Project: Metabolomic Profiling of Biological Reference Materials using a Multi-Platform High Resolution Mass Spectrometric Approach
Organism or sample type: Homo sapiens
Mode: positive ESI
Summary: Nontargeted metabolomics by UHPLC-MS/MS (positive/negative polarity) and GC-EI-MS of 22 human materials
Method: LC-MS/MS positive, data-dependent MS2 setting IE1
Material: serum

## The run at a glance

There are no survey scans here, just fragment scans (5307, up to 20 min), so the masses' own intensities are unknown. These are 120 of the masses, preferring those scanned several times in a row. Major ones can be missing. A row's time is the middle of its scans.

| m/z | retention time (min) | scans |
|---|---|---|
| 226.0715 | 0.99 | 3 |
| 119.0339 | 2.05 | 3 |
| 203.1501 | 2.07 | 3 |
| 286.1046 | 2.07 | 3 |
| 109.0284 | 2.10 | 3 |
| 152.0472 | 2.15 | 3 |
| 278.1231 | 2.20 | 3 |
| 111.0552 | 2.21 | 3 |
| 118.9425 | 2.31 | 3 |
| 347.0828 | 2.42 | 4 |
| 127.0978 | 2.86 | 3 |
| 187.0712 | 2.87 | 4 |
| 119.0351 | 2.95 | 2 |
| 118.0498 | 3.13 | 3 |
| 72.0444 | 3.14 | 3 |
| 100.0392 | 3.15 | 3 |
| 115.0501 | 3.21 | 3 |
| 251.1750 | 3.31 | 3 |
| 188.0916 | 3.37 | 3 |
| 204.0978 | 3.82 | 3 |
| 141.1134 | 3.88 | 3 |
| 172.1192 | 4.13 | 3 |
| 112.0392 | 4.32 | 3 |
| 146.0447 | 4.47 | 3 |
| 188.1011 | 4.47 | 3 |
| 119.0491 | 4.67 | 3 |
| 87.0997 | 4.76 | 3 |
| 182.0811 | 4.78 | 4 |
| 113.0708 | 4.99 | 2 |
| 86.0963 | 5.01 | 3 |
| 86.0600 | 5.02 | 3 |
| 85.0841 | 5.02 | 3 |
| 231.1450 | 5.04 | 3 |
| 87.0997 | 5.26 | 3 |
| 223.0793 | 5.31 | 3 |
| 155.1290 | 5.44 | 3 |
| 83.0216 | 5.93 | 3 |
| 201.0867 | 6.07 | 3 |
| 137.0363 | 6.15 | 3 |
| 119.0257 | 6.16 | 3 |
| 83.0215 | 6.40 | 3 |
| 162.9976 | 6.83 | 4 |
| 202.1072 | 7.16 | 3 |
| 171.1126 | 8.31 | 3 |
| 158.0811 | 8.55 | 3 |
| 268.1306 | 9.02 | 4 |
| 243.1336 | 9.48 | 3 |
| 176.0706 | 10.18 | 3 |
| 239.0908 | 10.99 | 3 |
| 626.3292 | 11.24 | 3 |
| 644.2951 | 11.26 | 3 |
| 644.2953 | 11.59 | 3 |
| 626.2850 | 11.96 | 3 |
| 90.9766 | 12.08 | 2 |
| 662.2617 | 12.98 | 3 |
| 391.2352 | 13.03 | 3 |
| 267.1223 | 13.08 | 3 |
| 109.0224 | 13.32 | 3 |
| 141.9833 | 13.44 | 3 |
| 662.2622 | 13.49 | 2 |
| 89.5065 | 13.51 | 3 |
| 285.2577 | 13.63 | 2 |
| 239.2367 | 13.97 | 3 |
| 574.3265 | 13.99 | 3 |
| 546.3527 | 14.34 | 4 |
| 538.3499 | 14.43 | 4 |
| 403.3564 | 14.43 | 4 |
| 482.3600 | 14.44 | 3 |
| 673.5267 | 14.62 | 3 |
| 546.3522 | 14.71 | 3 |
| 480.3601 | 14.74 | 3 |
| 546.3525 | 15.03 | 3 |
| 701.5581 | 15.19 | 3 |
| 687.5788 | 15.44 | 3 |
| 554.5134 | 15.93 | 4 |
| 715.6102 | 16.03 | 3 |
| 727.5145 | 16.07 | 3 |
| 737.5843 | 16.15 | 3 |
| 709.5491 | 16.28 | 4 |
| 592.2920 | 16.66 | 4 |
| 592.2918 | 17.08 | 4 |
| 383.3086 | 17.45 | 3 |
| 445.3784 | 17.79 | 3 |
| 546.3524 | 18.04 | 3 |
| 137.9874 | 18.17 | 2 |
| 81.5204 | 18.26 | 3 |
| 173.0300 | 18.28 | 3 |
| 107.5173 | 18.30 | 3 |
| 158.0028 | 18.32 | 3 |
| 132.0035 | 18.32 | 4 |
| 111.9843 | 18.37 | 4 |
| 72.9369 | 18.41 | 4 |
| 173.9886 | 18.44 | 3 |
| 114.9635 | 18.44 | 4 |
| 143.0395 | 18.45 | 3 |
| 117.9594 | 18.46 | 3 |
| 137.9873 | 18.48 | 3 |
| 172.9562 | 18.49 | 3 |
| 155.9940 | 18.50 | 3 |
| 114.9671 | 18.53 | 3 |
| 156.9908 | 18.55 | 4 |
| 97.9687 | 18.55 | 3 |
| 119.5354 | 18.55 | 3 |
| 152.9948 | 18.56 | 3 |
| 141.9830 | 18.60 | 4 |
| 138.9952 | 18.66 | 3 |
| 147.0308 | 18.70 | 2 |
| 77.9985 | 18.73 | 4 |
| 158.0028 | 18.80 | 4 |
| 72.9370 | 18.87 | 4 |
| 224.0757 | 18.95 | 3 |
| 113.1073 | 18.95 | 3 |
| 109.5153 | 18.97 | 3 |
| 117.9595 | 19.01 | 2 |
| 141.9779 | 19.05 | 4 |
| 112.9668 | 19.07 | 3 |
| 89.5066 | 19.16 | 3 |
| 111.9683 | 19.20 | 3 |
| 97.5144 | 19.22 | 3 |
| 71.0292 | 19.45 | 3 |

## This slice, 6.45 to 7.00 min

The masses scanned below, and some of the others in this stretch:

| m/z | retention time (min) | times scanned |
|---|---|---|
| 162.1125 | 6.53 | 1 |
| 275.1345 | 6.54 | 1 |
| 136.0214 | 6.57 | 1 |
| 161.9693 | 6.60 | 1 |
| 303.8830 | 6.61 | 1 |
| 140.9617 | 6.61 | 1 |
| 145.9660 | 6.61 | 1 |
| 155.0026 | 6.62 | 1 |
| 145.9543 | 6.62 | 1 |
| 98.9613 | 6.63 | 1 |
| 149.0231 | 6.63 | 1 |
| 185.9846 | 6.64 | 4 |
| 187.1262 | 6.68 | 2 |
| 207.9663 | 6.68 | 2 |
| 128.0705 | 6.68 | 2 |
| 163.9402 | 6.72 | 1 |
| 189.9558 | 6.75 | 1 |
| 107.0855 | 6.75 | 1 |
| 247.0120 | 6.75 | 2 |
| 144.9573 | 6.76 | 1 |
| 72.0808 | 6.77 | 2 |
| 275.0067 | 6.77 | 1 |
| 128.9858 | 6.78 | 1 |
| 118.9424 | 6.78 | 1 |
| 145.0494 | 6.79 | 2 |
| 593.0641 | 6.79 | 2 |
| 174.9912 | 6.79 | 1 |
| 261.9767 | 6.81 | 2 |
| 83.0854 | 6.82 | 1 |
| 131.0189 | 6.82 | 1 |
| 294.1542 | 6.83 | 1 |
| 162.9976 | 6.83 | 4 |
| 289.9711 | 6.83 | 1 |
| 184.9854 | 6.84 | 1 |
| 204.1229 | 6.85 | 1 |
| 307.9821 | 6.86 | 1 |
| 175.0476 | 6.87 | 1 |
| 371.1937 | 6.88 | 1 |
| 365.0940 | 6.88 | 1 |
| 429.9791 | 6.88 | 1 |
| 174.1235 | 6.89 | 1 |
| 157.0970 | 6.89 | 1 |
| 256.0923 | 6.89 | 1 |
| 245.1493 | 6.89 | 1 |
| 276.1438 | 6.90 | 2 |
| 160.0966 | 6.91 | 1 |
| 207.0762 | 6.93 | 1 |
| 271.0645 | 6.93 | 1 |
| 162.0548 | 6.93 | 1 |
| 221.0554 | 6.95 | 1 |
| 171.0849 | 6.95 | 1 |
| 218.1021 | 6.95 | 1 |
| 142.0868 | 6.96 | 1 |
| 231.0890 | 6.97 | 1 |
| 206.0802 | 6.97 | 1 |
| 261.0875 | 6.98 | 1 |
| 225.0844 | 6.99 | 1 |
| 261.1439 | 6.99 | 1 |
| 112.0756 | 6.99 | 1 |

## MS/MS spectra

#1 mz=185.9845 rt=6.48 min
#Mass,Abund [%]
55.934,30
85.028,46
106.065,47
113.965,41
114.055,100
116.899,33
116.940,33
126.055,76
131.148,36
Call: Likely iron adduct ion: FeC5H8NO3+. This scan alone may not settle the call. Estimated probability 0.89.

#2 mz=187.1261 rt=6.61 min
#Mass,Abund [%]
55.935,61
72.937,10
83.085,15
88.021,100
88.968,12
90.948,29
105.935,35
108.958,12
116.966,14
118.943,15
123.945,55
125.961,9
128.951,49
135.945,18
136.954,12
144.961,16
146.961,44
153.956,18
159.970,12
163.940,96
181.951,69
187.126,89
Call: The ion is C9H19N2S+. This scan alone may not settle the call. Much of the strong signal is not assigned to this ion.

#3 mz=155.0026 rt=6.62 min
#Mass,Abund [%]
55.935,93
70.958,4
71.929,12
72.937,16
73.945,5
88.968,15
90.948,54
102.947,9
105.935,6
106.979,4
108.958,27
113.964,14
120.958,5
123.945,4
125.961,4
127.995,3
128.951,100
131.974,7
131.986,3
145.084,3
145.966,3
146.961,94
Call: Likely inorganic or metal-containing ion. Estimated probability 0.80.

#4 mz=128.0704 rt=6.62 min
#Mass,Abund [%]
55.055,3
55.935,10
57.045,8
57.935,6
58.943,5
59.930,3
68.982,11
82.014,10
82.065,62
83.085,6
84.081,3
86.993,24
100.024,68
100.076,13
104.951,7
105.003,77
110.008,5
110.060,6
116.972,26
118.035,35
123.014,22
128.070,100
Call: Ion formula probably C6H10NO2+.

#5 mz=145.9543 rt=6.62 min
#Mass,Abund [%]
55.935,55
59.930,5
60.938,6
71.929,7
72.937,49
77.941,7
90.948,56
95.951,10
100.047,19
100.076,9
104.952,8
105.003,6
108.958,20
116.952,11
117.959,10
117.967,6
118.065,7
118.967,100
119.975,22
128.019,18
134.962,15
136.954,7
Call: Likely inorganic or metal-containing ion. Estimated probability 0.80.

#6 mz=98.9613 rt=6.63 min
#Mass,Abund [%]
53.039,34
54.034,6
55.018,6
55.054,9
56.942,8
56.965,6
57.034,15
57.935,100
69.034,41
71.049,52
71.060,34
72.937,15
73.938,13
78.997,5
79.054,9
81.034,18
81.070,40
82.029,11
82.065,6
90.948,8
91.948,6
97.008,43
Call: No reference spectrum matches. No formula scored well.

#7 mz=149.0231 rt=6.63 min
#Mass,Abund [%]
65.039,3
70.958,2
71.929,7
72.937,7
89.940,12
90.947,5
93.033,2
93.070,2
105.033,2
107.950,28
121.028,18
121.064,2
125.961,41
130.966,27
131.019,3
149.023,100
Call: Likely inorganic or metal-containing ion. Estimated probability 0.80.

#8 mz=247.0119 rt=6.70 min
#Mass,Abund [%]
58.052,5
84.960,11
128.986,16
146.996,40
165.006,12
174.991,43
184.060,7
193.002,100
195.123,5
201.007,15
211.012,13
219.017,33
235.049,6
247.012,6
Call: Likely metal adduct ion. Estimated probability 0.85.

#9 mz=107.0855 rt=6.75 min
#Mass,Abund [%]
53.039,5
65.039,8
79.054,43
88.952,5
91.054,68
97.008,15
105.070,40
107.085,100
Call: The ion is C8H11+. Estimated probability 1.00.
Peak assignments:
- m/z 53.039 C4H5+ loss of C4H6
- m/z 65.039 C5H5+ loss of C3H6
- m/z 79.054 C6H7+ loss of C2H4
- m/z 91.054 C7H7+ loss of CH4
- m/z 107.085 C8H11+ (precursor)

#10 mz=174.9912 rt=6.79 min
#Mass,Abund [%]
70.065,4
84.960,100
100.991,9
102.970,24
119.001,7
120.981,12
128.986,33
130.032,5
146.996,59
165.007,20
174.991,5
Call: Likely calcium adduct ion: CaC4H7O5+. Estimated probability 0.92.

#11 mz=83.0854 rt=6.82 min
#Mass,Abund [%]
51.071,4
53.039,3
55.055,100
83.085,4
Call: The ion is C6H11+. Estimated probability 0.99.
Peak assignments:
- m/z 55.055 C4H7+ loss of C2H4
- m/z 83.085 C6H11+ (precursor)

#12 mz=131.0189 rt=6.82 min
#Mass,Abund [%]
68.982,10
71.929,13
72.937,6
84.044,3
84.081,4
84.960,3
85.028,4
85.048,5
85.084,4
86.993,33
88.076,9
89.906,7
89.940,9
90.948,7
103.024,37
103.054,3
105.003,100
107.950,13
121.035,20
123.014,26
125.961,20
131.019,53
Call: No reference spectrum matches. No formula scored well. Mass differences fit CO to 103.024.

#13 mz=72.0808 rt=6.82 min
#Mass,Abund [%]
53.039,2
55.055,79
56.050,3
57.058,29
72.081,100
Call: C4H10N+; most likely C4H9N as [M+H]+. No structure assigned. Estimated probability 0.92.
Candidates, with the chance of each:
- Pyrrolidine, C1CCNC1 as [M+H]+: 0.38
- 1-amino-2-methylpropan-2-ol, CC(C)(O)CN as [M+H-H2O]+: 0.05
- other: 0.57
Peak assignments:
- m/z 55.055 C4H7+ loss of NH3
- m/z 56.050 C3H6N+ loss of CH4
- m/z 72.081 C4H10N+ (precursor)

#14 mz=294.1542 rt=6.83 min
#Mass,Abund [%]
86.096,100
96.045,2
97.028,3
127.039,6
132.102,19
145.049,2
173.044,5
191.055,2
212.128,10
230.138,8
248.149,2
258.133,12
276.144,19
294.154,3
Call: Tentatively CC(C)CC(N)C(=O)OCC(O)C(O)C(O)C(O)C=O or a related isomer (C12H23NO7, [M+H]+). Estimated probability 0.56.
Peak assignments:
- m/z 86.096 C5H12N+
- m/z 127.039 C6H7O3+
- m/z 132.102 C6H14NO2+
- m/z 212.128 C11H18NO3+
- m/z 230.138 C11H20NO4+ loss of CH2O2 + H2O
- m/z 258.133 C12H20NO5+ loss of 2 H2O
- m/z 276.144 C12H22NO6+ loss of H2O
- m/z 294.154 C12H24NO7+ (precursor)

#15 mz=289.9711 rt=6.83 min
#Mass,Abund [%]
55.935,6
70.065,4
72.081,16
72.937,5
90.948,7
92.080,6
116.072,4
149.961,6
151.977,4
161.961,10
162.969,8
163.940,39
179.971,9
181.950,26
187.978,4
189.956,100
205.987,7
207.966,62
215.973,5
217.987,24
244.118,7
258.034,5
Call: Likely inorganic or metal-containing ion. Estimated probability 0.80.

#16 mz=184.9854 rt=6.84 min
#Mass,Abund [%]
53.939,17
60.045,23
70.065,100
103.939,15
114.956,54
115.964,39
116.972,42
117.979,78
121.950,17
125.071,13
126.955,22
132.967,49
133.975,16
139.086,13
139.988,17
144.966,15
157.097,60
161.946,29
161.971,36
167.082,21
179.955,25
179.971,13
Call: Likely inorganic or metal-containing ion. Estimated probability 0.80.

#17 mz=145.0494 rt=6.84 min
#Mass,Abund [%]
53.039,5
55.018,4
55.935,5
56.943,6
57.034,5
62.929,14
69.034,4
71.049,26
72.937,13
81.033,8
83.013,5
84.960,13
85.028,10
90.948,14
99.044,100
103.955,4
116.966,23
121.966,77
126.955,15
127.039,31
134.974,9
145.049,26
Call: The ion is C6H9O4+.

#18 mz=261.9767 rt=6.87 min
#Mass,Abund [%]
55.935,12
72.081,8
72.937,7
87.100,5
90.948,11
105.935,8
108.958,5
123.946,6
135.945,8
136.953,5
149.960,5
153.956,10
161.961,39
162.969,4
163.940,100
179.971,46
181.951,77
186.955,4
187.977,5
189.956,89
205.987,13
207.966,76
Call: Likely inorganic or metal-containing ion. Estimated probability 0.80.

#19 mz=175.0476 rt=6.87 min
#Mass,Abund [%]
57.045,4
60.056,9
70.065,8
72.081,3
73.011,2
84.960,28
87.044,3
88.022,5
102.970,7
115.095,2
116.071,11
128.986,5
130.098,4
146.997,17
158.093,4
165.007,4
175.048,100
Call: The ion is C7H8N2NaO2+. Another ion of the same compound would help confirm this.

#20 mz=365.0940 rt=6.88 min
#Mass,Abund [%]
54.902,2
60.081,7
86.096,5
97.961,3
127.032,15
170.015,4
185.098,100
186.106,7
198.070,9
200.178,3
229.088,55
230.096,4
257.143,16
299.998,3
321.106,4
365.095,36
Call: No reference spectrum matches. No formula scored well. Small ions: 86.096 C5H12N+, 60.081 C3H10N+.

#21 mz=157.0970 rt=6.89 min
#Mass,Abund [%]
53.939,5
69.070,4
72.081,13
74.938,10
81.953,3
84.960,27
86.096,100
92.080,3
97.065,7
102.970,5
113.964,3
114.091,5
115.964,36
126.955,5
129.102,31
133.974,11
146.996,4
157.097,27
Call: C7H13N2O2+; most likely C7H12N2O2 as [M+H]+. No structure assigned. Estimated probability 0.76.
Candidates, with the chance of each:
- 4-hydroxy-5-(2-methylpropyl)-1,3-dihydroimidazol-2-one, CC(C)Cc1[nH]c(=O)[nH]c1O as [M+H]+: 0.19
- CC(C)CC(NC(N)=O)C(=O)O as [M+H-H2O]+: 0.06
- 5-butan-2-ylimidazolidine-2,4-dione, CCC(C)C1NC(=O)NC1=O as [M+H]+: 0.05
- 4-butyl-5-hydroxy-1,3-dihydroimidazol-2-one, CCCCc1[nH]c(=O)[nH]c1O as [M+H]+: 0.03
- other: 0.67
Peak assignments:
- m/z 69.070 C5H9+ loss of C2H4N2O2
- m/z 72.081 C4H10N+ loss of C3H3NO2
- m/z 86.096 C5H12N+ loss of C2HNO2
- m/z 97.065 C6H9O+ loss of CH4N2O
- m/z 114.091 C6H12NO+ loss of HNCO
- m/z 129.102 C6H13N2O+ loss of CO
- m/z 157.097 C7H13N2O2+ (precursor)

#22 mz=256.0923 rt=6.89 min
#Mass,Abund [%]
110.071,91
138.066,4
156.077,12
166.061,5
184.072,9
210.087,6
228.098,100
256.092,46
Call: C10H14N3O5+; most likely C10H13N3O5 as [M+H]+. No structure assigned. Estimated probability 0.93.
Peak assignments:
- m/z 110.071 C5H8N3+
- m/z 138.066 C6H8N3O+
- m/z 156.077 C6H10N3O2+
- m/z 166.061 C7H8N3O2+ loss of C3H6O3
- m/z 184.072 C7H10N3O3+ loss of C3H4O2
- m/z 210.087 C9H12N3O3+ loss of CH2O2
- m/z 228.098 C9H14N3O4+ loss of CO
- m/z 256.092 C10H14N3O5+ (precursor)

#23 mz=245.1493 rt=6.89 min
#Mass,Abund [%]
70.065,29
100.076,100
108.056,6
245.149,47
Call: C11H21N2O4+; most likely C11H20N2O4 as [M+H]+. No structure assigned. Estimated probability 0.88. Class: Carboxylic acids and derivatives.
Candidates for C11H20N2O4 [M+H]+, with the chance of each:
- 4-(3-morpholin-4-ylpropanoylamino)butanoic acid, O=C(O)CCCNC(=O)CCN1CCOCC1: 0.13
- other: 0.87
Peak assignments:
- m/z 70.065 C4H8N+
- m/z 100.076 C5H10NO+
- m/z 245.149 C11H21N2O4+ (precursor)

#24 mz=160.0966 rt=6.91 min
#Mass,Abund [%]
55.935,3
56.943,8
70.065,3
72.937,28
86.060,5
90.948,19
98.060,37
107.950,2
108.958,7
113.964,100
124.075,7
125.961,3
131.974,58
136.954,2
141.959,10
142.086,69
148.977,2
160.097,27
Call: The ion is C7H14NO3+. This scan alone may not settle the call. Much of the strong signal is not assigned to this ion.

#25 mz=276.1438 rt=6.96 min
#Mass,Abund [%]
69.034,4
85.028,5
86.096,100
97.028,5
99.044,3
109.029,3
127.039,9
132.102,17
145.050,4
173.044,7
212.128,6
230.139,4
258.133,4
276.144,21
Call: Elutes with scan 14, and together they fit one molecule, C12H23NO7, as [M+H]+ there and [M+H-H2O]+ here. The ion is then C12H22NO6+.
Peak assignments:
- m/z 86.096 C5H12N+
- m/z 99.044 C5H7O2+
- m/z 127.039 C6H7O3+
- m/z 132.102 C6H14NO2+
- m/z 145.050 C6H9O4+
- m/z 212.128 C11H18NO3+ loss of CH2O2 + H2O
- m/z 230.139 C11H20NO4+ loss of CH2O2
- m/z 258.133 C12H20NO5+ loss of H2O
- m/z 276.144 C12H22NO6+ (precursor)

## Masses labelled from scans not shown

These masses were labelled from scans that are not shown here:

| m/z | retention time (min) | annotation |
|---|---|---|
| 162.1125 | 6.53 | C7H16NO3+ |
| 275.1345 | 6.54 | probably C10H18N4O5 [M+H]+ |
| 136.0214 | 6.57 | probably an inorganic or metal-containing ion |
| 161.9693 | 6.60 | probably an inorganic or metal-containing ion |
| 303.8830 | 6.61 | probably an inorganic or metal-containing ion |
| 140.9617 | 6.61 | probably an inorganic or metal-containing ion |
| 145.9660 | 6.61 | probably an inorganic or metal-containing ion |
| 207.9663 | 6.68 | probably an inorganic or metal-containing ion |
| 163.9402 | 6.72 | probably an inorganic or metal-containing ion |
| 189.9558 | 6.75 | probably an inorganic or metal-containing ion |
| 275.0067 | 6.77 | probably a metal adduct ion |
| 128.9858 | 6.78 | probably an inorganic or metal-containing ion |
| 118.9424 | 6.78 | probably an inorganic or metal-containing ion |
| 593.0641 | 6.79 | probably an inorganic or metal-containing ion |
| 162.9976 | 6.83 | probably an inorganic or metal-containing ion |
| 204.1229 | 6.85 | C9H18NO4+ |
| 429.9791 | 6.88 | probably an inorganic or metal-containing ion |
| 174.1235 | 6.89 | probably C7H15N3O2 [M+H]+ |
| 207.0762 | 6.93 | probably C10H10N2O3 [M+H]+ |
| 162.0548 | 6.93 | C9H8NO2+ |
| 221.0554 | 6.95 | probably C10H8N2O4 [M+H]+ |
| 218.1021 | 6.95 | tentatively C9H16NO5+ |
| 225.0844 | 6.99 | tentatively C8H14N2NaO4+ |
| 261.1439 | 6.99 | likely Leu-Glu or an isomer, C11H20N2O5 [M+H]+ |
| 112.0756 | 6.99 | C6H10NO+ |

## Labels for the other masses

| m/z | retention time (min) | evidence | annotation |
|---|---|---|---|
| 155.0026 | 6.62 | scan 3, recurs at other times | probably an inorganic or metal-containing ion (perhaps background, or a peak's tail) |
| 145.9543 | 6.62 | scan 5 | probably an inorganic or metal-containing ion |
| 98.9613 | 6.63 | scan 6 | unassigned |
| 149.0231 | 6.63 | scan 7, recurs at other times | probably an inorganic or metal-containing ion (perhaps background, or a peak's tail) |
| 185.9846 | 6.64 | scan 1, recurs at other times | probably an iron adduct ion (perhaps background, or a peak's tail) |
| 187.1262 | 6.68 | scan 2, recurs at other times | probably C9H19N2S+ (the spectrum may be mixed) (perhaps background, or a peak's tail) |
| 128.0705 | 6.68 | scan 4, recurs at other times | tentatively C6H10NO2+ (perhaps background, or a peak's tail) |
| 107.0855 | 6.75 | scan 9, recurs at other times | C8H11+ (perhaps background, or a peak's tail) |
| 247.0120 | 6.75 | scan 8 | probably a metal adduct ion |
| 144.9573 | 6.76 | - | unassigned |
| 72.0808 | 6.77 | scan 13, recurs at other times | probably C4H9N [M+H]+ (perhaps background, or a peak's tail) |
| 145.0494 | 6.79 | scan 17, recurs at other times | probably C6H9O4+ (perhaps background, or a peak's tail) |
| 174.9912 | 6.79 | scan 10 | probably a calcium adduct ion |
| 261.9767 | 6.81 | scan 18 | probably an inorganic or metal-containing ion |
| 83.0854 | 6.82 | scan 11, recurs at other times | C6H11+ (perhaps background, or a peak's tail) |
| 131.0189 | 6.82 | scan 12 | unassigned |
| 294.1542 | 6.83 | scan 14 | tentatively CC(C)CC(N)C(=O)OCC(O)C(O)C(O)C(O)C=O or an isomer, C12H23NO7 [M+H]+ |
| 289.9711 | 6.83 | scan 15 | probably an inorganic or metal-containing ion |
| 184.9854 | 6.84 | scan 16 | probably an inorganic or metal-containing ion |
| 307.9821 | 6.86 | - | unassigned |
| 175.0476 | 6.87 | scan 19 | probably C7H8N2NaO2+ |
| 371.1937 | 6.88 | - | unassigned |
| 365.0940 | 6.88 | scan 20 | unassigned |
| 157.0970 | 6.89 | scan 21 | probably C7H12N2O2 [M+H]+ |
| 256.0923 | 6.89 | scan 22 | probably C10H13N3O5 [M+H]+ |
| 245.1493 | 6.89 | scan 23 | probably C11H20N2O4 [M+H]+ |
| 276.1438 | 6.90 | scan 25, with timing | probably [M+H-H2O]+ of the molecule that gives 294.1542 (tentatively CC(C)CC(N)C(=O)OCC(O)C(O)C(O)C(O)C=O or an isomer) |
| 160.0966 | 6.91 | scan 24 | probably C7H14NO3+ (the spectrum may be mixed) |
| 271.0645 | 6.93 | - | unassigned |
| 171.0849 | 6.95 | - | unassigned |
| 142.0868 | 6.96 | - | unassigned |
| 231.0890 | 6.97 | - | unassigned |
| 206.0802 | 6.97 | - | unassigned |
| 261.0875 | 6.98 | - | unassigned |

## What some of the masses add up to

- At 6.83 min, 2 masses probably come from one molecule, tentatively CC(C)CC(N)C(=O)OCC(O)C(O)C(O)C(O)C=O or an isomer (C12H23NO7): 294.1542 [M+H]+ and 276.1438 [M+H-H2O]+.